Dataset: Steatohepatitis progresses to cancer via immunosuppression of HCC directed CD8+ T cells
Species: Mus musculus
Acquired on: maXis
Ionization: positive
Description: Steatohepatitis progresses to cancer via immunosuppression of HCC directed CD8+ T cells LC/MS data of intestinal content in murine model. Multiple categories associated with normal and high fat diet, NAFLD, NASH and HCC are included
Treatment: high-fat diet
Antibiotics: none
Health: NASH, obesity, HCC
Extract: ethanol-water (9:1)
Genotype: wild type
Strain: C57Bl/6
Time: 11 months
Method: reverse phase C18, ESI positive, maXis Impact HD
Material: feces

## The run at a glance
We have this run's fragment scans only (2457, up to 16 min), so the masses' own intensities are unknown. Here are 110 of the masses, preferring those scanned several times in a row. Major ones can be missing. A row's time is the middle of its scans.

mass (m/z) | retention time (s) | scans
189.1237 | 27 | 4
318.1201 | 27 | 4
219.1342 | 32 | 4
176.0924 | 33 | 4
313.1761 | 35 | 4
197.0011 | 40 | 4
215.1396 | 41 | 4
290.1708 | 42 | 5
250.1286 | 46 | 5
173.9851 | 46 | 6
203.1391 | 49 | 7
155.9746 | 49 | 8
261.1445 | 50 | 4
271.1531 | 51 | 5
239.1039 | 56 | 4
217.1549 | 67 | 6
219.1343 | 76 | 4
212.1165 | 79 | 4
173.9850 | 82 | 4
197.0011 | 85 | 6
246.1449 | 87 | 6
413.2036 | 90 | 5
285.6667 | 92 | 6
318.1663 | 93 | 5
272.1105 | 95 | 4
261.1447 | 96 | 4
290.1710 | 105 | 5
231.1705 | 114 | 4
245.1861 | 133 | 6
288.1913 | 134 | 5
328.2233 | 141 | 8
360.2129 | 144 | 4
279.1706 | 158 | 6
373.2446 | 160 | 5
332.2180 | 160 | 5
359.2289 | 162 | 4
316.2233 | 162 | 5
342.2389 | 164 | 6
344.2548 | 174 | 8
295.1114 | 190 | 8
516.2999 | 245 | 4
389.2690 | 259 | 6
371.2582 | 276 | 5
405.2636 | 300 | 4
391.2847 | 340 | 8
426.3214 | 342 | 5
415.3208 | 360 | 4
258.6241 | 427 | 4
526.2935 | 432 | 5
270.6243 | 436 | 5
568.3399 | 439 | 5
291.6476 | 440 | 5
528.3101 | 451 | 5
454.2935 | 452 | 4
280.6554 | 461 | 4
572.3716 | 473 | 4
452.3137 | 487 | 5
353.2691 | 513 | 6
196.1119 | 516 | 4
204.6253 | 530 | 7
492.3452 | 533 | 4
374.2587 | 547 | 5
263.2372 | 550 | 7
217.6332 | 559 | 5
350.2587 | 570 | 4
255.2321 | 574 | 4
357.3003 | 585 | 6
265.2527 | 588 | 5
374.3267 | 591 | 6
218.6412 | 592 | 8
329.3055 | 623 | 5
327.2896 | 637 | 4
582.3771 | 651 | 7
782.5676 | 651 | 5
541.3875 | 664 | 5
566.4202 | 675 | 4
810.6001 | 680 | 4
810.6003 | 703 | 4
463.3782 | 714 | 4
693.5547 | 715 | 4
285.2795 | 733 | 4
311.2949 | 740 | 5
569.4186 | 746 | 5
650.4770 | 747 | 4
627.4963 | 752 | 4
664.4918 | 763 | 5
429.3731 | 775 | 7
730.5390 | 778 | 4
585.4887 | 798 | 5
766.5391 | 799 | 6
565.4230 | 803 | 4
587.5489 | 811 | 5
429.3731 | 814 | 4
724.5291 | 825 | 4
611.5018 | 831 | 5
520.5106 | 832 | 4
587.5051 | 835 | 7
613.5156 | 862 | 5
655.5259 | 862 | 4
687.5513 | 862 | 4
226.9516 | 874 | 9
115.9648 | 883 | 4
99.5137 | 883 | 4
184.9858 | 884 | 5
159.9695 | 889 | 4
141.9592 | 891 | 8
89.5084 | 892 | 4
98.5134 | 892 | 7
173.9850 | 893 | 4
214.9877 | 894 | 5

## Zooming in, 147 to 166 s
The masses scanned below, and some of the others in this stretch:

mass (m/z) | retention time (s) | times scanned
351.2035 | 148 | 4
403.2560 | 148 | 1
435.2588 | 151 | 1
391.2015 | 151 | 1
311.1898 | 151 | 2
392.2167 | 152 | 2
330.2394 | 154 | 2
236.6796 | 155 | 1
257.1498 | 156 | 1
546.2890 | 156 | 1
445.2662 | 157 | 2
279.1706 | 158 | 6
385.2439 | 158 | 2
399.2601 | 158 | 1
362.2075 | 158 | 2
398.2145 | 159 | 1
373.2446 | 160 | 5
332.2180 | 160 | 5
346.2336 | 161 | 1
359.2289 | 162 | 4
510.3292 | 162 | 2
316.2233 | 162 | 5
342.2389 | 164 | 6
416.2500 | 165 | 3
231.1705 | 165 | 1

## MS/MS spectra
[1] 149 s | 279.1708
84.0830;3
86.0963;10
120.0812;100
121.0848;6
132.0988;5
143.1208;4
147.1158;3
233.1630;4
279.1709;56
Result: Tentatively Phenylalanylisoleucine, CCC(C)C(NC(=O)C(N)Cc1ccccc1)C(=O)O or a related isomer (C15H22N2O3, [M+H]+). Likely class: Carboxylic acids and derivatives. A better scan would help confirm this.
Chance of each structure for C15H22N2O3 [M+H]+: Phenylalanylisoleucine, CCC(C)C(NC(=O)C(N)Cc1ccccc1)C(=O)O, p=9%; CC(C)(C)C(NC(=O)C(N)Cc1ccccc1)C(=O)O, p=4%; other, p=87%
Fragment ions: 279.1709 precursor; 120.0812 C8H10N+; 86.0963 C5H12N+

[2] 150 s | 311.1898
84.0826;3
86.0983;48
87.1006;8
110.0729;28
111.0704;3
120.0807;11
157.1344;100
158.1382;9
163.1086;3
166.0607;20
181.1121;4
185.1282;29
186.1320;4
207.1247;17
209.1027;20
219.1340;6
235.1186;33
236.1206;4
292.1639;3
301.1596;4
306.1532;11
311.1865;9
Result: Low-mass fragments fit 157.1344 C8H17N2O+, 120.0807 C8H10N+. No formula scored well. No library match.

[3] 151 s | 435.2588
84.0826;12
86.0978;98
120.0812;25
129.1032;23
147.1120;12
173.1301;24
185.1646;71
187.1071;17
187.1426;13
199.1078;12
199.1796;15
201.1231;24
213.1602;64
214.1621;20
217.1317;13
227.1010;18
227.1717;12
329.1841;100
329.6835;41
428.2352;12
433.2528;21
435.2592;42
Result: Low-mass fragments fit 129.1032 C6H13N2O+, 120.0812 C8H10N+. Possible markers: 120.0812 (phenylalanine immonium). No formula scored well. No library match.

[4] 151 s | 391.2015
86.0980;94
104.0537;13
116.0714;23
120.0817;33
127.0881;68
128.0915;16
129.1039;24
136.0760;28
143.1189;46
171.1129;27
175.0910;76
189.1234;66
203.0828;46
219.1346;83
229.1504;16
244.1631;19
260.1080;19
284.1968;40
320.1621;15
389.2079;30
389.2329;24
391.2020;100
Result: Ion C16H31N4O5S+, likely [M+H]+ of C16H30N4O5S; structure open.
Chance of each structure for C16H30N4O5S [M+H]+: CCC(C)C(NC(=O)CNC(=O)C(CCSC)NC(=O)C(C)N)C(=O)O (in silico), p=6%; CCC(C)C(NC(=O)CNC(=O)C(CCSC)NC(=O)CCN)C(=O)O, p=6%; other, p=88%
Fragment ions: 391.2020 precursor; 284.1968 C14H26N3O3+; 260.1080 C10H18N3O3S+; 219.1346 C9H19N2O4+; 203.0828 C11H11N2O2+; 189.1234 C8H17N2O3+; 175.0910 C7H15N2OS+; 171.1129 C8H15N2O2+; 143.1189 C7H15N2O+; 136.0760 C8H10NO+; 120.0817 C8H10N+; 116.0714 C5H10NO2+; 104.0537 C4H10NS+

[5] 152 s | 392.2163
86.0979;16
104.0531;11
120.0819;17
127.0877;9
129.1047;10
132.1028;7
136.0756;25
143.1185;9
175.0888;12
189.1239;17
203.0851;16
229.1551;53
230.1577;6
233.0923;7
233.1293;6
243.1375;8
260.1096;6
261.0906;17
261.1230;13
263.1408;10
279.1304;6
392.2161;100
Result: Low-mass fragments fit 143.1185 C7H15N2O+, 132.1028 C6H14NO2+. No formula scored well. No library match.

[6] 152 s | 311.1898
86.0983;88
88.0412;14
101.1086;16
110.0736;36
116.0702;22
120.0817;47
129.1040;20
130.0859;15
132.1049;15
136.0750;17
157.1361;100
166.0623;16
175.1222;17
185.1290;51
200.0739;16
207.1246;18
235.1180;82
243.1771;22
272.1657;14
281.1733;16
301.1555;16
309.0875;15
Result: Low-mass fragments fit 120.0817 C8H10N+. Possible markers: 120.0817 (phenylalanine immonium). No formula scored well. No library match.

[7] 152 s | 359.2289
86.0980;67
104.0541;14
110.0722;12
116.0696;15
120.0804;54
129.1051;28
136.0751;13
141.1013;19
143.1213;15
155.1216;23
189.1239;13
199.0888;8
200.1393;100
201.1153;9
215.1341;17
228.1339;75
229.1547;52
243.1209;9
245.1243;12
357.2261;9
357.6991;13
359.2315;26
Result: Ion formula C16H31N4O5+; adduct and structure open. A better scan would help confirm this.

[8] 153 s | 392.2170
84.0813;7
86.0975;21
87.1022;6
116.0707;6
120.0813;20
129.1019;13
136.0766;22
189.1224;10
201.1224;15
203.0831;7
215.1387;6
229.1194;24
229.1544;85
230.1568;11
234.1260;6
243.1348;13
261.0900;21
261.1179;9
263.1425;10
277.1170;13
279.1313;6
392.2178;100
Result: Best ion formula, uncertain: C20H30N3O5+.

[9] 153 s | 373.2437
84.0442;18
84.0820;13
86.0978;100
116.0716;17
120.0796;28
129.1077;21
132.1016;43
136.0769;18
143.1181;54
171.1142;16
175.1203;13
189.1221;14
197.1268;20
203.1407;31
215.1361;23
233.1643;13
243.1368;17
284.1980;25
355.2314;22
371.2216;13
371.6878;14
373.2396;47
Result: Ion C17H33N4O5+, likely [M+H]+ of C17H32N4O5; structure open.

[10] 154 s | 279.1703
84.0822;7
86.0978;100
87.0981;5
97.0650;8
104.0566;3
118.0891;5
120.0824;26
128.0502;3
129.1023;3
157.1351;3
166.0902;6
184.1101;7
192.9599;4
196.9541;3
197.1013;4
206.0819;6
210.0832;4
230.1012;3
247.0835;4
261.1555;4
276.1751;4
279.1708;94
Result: Ion formula C15H23N2O3+; adduct and structure open.

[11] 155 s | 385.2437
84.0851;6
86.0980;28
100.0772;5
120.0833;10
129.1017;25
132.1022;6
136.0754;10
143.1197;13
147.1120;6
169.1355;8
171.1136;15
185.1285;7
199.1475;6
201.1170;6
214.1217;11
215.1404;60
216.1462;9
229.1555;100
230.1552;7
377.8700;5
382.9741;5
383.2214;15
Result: Ion C18H33N4O5+, likely [M+H]+ of C18H32N4O5; structure open. Likely class: Polypeptides. A better scan would help confirm this.
Fragment ions: 230.1552 C15H20NO+; 229.1555 C11H21N2O3+; 215.1404 C10H19N2O3+; 185.1285 C9H17N2O2+; 171.1136 C8H15N2O2+; 136.0754 C8H10NO+; 132.1022 C6H14NO2+

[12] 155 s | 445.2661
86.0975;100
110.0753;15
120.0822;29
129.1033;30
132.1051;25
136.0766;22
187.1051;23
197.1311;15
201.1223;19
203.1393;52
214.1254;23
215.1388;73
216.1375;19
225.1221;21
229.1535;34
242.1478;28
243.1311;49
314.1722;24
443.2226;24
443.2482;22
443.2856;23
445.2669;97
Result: Ion C20H37N4O7+, likely [M+H]+ of C20H36N4O7; structure open.
Fragment ions: 445.2669 precursor; 314.1722 C14H24N3O5+; 243.1311 C6H19N4O6+; 216.1375 C12H16N4+•; 215.1388 C10H19N2O3+; 203.1393 C9H19N2O3+; 136.0766 C8H10NO+; 129.1033 C6H13N2O+; 86.0975 C5H12N+

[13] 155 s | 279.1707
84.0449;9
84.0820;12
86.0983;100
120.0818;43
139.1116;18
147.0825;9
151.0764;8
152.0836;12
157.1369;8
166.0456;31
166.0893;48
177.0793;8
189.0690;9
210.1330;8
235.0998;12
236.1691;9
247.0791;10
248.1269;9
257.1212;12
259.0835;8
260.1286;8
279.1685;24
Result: Ion C15H23N2O3+, likely [M+H]+ of C15H22N2O3; structure open. Some main peaks are unassigned, so the spectrum may be mixed.

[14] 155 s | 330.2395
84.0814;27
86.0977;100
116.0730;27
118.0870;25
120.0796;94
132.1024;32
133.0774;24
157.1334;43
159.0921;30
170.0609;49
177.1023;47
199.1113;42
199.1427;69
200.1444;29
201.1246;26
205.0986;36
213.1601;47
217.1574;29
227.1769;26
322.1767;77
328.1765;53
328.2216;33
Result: Ion formula C16H32N3O4+; adduct and structure open. A better scan would help confirm this.

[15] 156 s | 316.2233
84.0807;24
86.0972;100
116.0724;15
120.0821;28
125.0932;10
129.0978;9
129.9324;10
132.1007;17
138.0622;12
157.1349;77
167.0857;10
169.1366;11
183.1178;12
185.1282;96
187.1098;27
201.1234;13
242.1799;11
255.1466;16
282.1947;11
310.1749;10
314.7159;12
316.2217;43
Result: Best ion formula, uncertain: C15H30N3O4+.
Chance of each structure for C15H29N3O4 [M+H]+: Leu-Ala-Leu, CC(C)CC(N)C(=O)NC(C)C(=O)NC(CC(C)C)C(=O)O, p=15%; Ala-Ile-Leu, CCC(C)C(NC(=O)C(C)N)C(=O)NC(CC(C)C)C(=O)O, p=6%; Ile-Ala-Leu, CCC(C)C(N)C(=O)NC(C)C(=O)NC(CC(C)C)C(=O)O, p=5%; Ala-Leu-Ile, CCC(C)C(NC(=O)C(CC(C)C)NC(=O)C(C)N)C(=O)O, p=5%; Ala-Ile-Ile, CCC(C)C(NC(=O)C(NC(=O)C(C)N)C(C)CC)C(=O)O, p=5%; other, p=64%
Fragment ions: 316.2217 precursor; 282.1947 C15H26N2O3+•; 255.1466 C13H21NO4+•; 201.1234 C9H17N2O3+; 185.1282 C9H17N2O2+; 183.1178 C14H15+; 167.0857 C13H11+; 157.1349 C8H17N2O+; 120.0821 C8H10N+; 86.0972 C5H12N+; 84.0807 C5H10N+

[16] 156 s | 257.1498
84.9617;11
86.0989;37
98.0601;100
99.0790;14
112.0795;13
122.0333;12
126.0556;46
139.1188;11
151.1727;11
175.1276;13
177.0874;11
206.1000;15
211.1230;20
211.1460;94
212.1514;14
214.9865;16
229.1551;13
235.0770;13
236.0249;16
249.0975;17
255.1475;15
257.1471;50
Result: Precursor loses CO to 229.1551, CH2O2 to 211.1460. Low-mass fragments fit 126.0556 C6H8NO2+, 98.0601 C5H8NO+. No formula scored well. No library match.

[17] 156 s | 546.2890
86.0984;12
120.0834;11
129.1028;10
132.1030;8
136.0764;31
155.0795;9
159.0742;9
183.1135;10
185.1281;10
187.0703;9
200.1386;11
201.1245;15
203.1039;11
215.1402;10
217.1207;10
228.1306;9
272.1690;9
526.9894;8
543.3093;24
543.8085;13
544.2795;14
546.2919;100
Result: Best ion formula, uncertain: C22H40N7O9+. This spectrum alone may not be enough to confirm it.
Fragment ions: 546.2919 precursor; 228.1306 C5H18N5O5+; 217.1207 C10H13N6+; 215.1402 C10H19N2O3+; 201.1245 C9H17N2O3+; 187.0703 C5H9N5O3+•; 183.1135 C9H15N2O2+; 136.0764 C8H10NO+; 132.1030 C6H14NO2+; 129.1028 C6H13N2O+

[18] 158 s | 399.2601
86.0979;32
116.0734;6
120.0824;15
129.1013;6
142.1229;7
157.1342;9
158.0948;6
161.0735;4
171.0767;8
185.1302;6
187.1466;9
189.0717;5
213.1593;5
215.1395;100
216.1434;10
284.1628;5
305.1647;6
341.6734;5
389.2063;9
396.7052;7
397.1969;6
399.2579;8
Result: Best ion formula, uncertain: C19H35N4O5+. A better scan would help confirm this.
Fragment ions: 399.2579 precursor; 215.1395 C10H19N2O3+; 171.0767 C7H11N2O3+; 157.1342 C8H17N2O+; 142.1229 C8H16NO+

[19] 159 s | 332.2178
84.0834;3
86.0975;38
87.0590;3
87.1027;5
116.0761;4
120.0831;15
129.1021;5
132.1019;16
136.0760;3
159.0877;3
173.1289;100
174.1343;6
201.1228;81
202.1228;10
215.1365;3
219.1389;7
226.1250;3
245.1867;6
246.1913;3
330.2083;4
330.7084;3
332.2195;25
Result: Ion C15H30N3O5+, likely [M+H]+ of C15H29N3O5; structure open. A better scan would help confirm this.
Fragment ions: 332.2195 precursor; 245.1867 C12H25N2O3+; 219.1389 C14H19O2+; 202.1228 C13H16NO+; 173.1289 C8H17N2O2+; 132.1019 C6H14NO2+; 129.1021 C6H13N2O+; 86.0975 C5H12N+

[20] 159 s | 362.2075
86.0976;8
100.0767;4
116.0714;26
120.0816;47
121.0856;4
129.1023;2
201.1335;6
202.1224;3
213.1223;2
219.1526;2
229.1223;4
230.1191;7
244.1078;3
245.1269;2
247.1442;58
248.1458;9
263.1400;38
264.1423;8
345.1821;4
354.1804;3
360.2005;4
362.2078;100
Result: Tentatively Val-Phe-Pro, CC(C)C(N)C(=O)NC(Cc1ccccc1)C(=O)N1CCCC1C(=O)O or a related isomer (C19H27N3O4, [M+H]+).
Fragment ions: 362.2078 precursor; 345.1821 C19H25N2O4+; 263.1400 C14H19N2O3+; 247.1442 C14H19N2O2+; 230.1191 C14H16NO2+; 229.1223 C15H17O2+; 202.1224 C13H16NO+; 120.0816 C8H10N+; 116.0714 C5H10NO2+; 100.0767 C5H10NO+; 86.0976 C5H12N+

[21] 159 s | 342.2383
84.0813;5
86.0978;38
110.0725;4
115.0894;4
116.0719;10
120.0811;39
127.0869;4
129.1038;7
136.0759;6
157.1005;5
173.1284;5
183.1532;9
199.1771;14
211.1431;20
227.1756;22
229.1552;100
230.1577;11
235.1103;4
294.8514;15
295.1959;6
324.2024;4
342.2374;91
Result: Low-mass fragments fit 136.0759 C8H10NO+, 120.0811 C8H10N+, 84.0813 C5H10N+. Possible markers: 120.0811 (phenylalanine immonium). No formula scored well. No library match.

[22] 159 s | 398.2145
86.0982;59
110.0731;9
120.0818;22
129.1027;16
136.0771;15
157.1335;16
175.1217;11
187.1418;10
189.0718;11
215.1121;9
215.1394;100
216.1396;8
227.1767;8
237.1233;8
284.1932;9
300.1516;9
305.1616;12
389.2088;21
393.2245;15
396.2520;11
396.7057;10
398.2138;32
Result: Low-mass fragments fit 129.1027 C6H13N2O+. No formula scored well. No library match.

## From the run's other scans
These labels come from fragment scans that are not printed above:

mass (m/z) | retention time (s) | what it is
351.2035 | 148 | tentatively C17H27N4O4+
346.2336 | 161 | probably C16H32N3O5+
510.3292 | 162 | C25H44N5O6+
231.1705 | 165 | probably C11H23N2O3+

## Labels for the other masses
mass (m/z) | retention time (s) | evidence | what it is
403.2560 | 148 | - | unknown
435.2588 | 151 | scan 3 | unknown
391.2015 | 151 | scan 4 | probably C16H30N4O5S [M+H]+
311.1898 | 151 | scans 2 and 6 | unknown
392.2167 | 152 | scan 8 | tentatively C20H30N3O5+
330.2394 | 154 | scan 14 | probably C16H32N3O4+
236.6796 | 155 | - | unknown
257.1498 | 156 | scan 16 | unknown
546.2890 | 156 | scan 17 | tentatively C22H40N7O9+
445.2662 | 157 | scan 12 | probably C20H36N4O7 [M+H]+
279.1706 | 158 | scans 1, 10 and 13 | tentatively Phenylalanylisoleucine or an isomer, C15H22N2O3 [M+H]+
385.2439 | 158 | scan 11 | probably C18H32N4O5 [M+H]+
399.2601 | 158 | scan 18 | tentatively C19H35N4O5+
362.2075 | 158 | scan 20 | tentatively Val-Phe-Pro or an isomer, C19H27N3O4 [M+H]+
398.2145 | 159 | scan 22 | unknown
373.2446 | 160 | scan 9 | probably C17H32N4O5 [M+H]+
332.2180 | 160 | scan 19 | probably C15H29N3O5 [M+H]+
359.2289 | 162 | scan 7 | probably C16H31N4O5+
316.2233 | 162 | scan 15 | tentatively C15H30N3O4+
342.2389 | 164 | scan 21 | unknown
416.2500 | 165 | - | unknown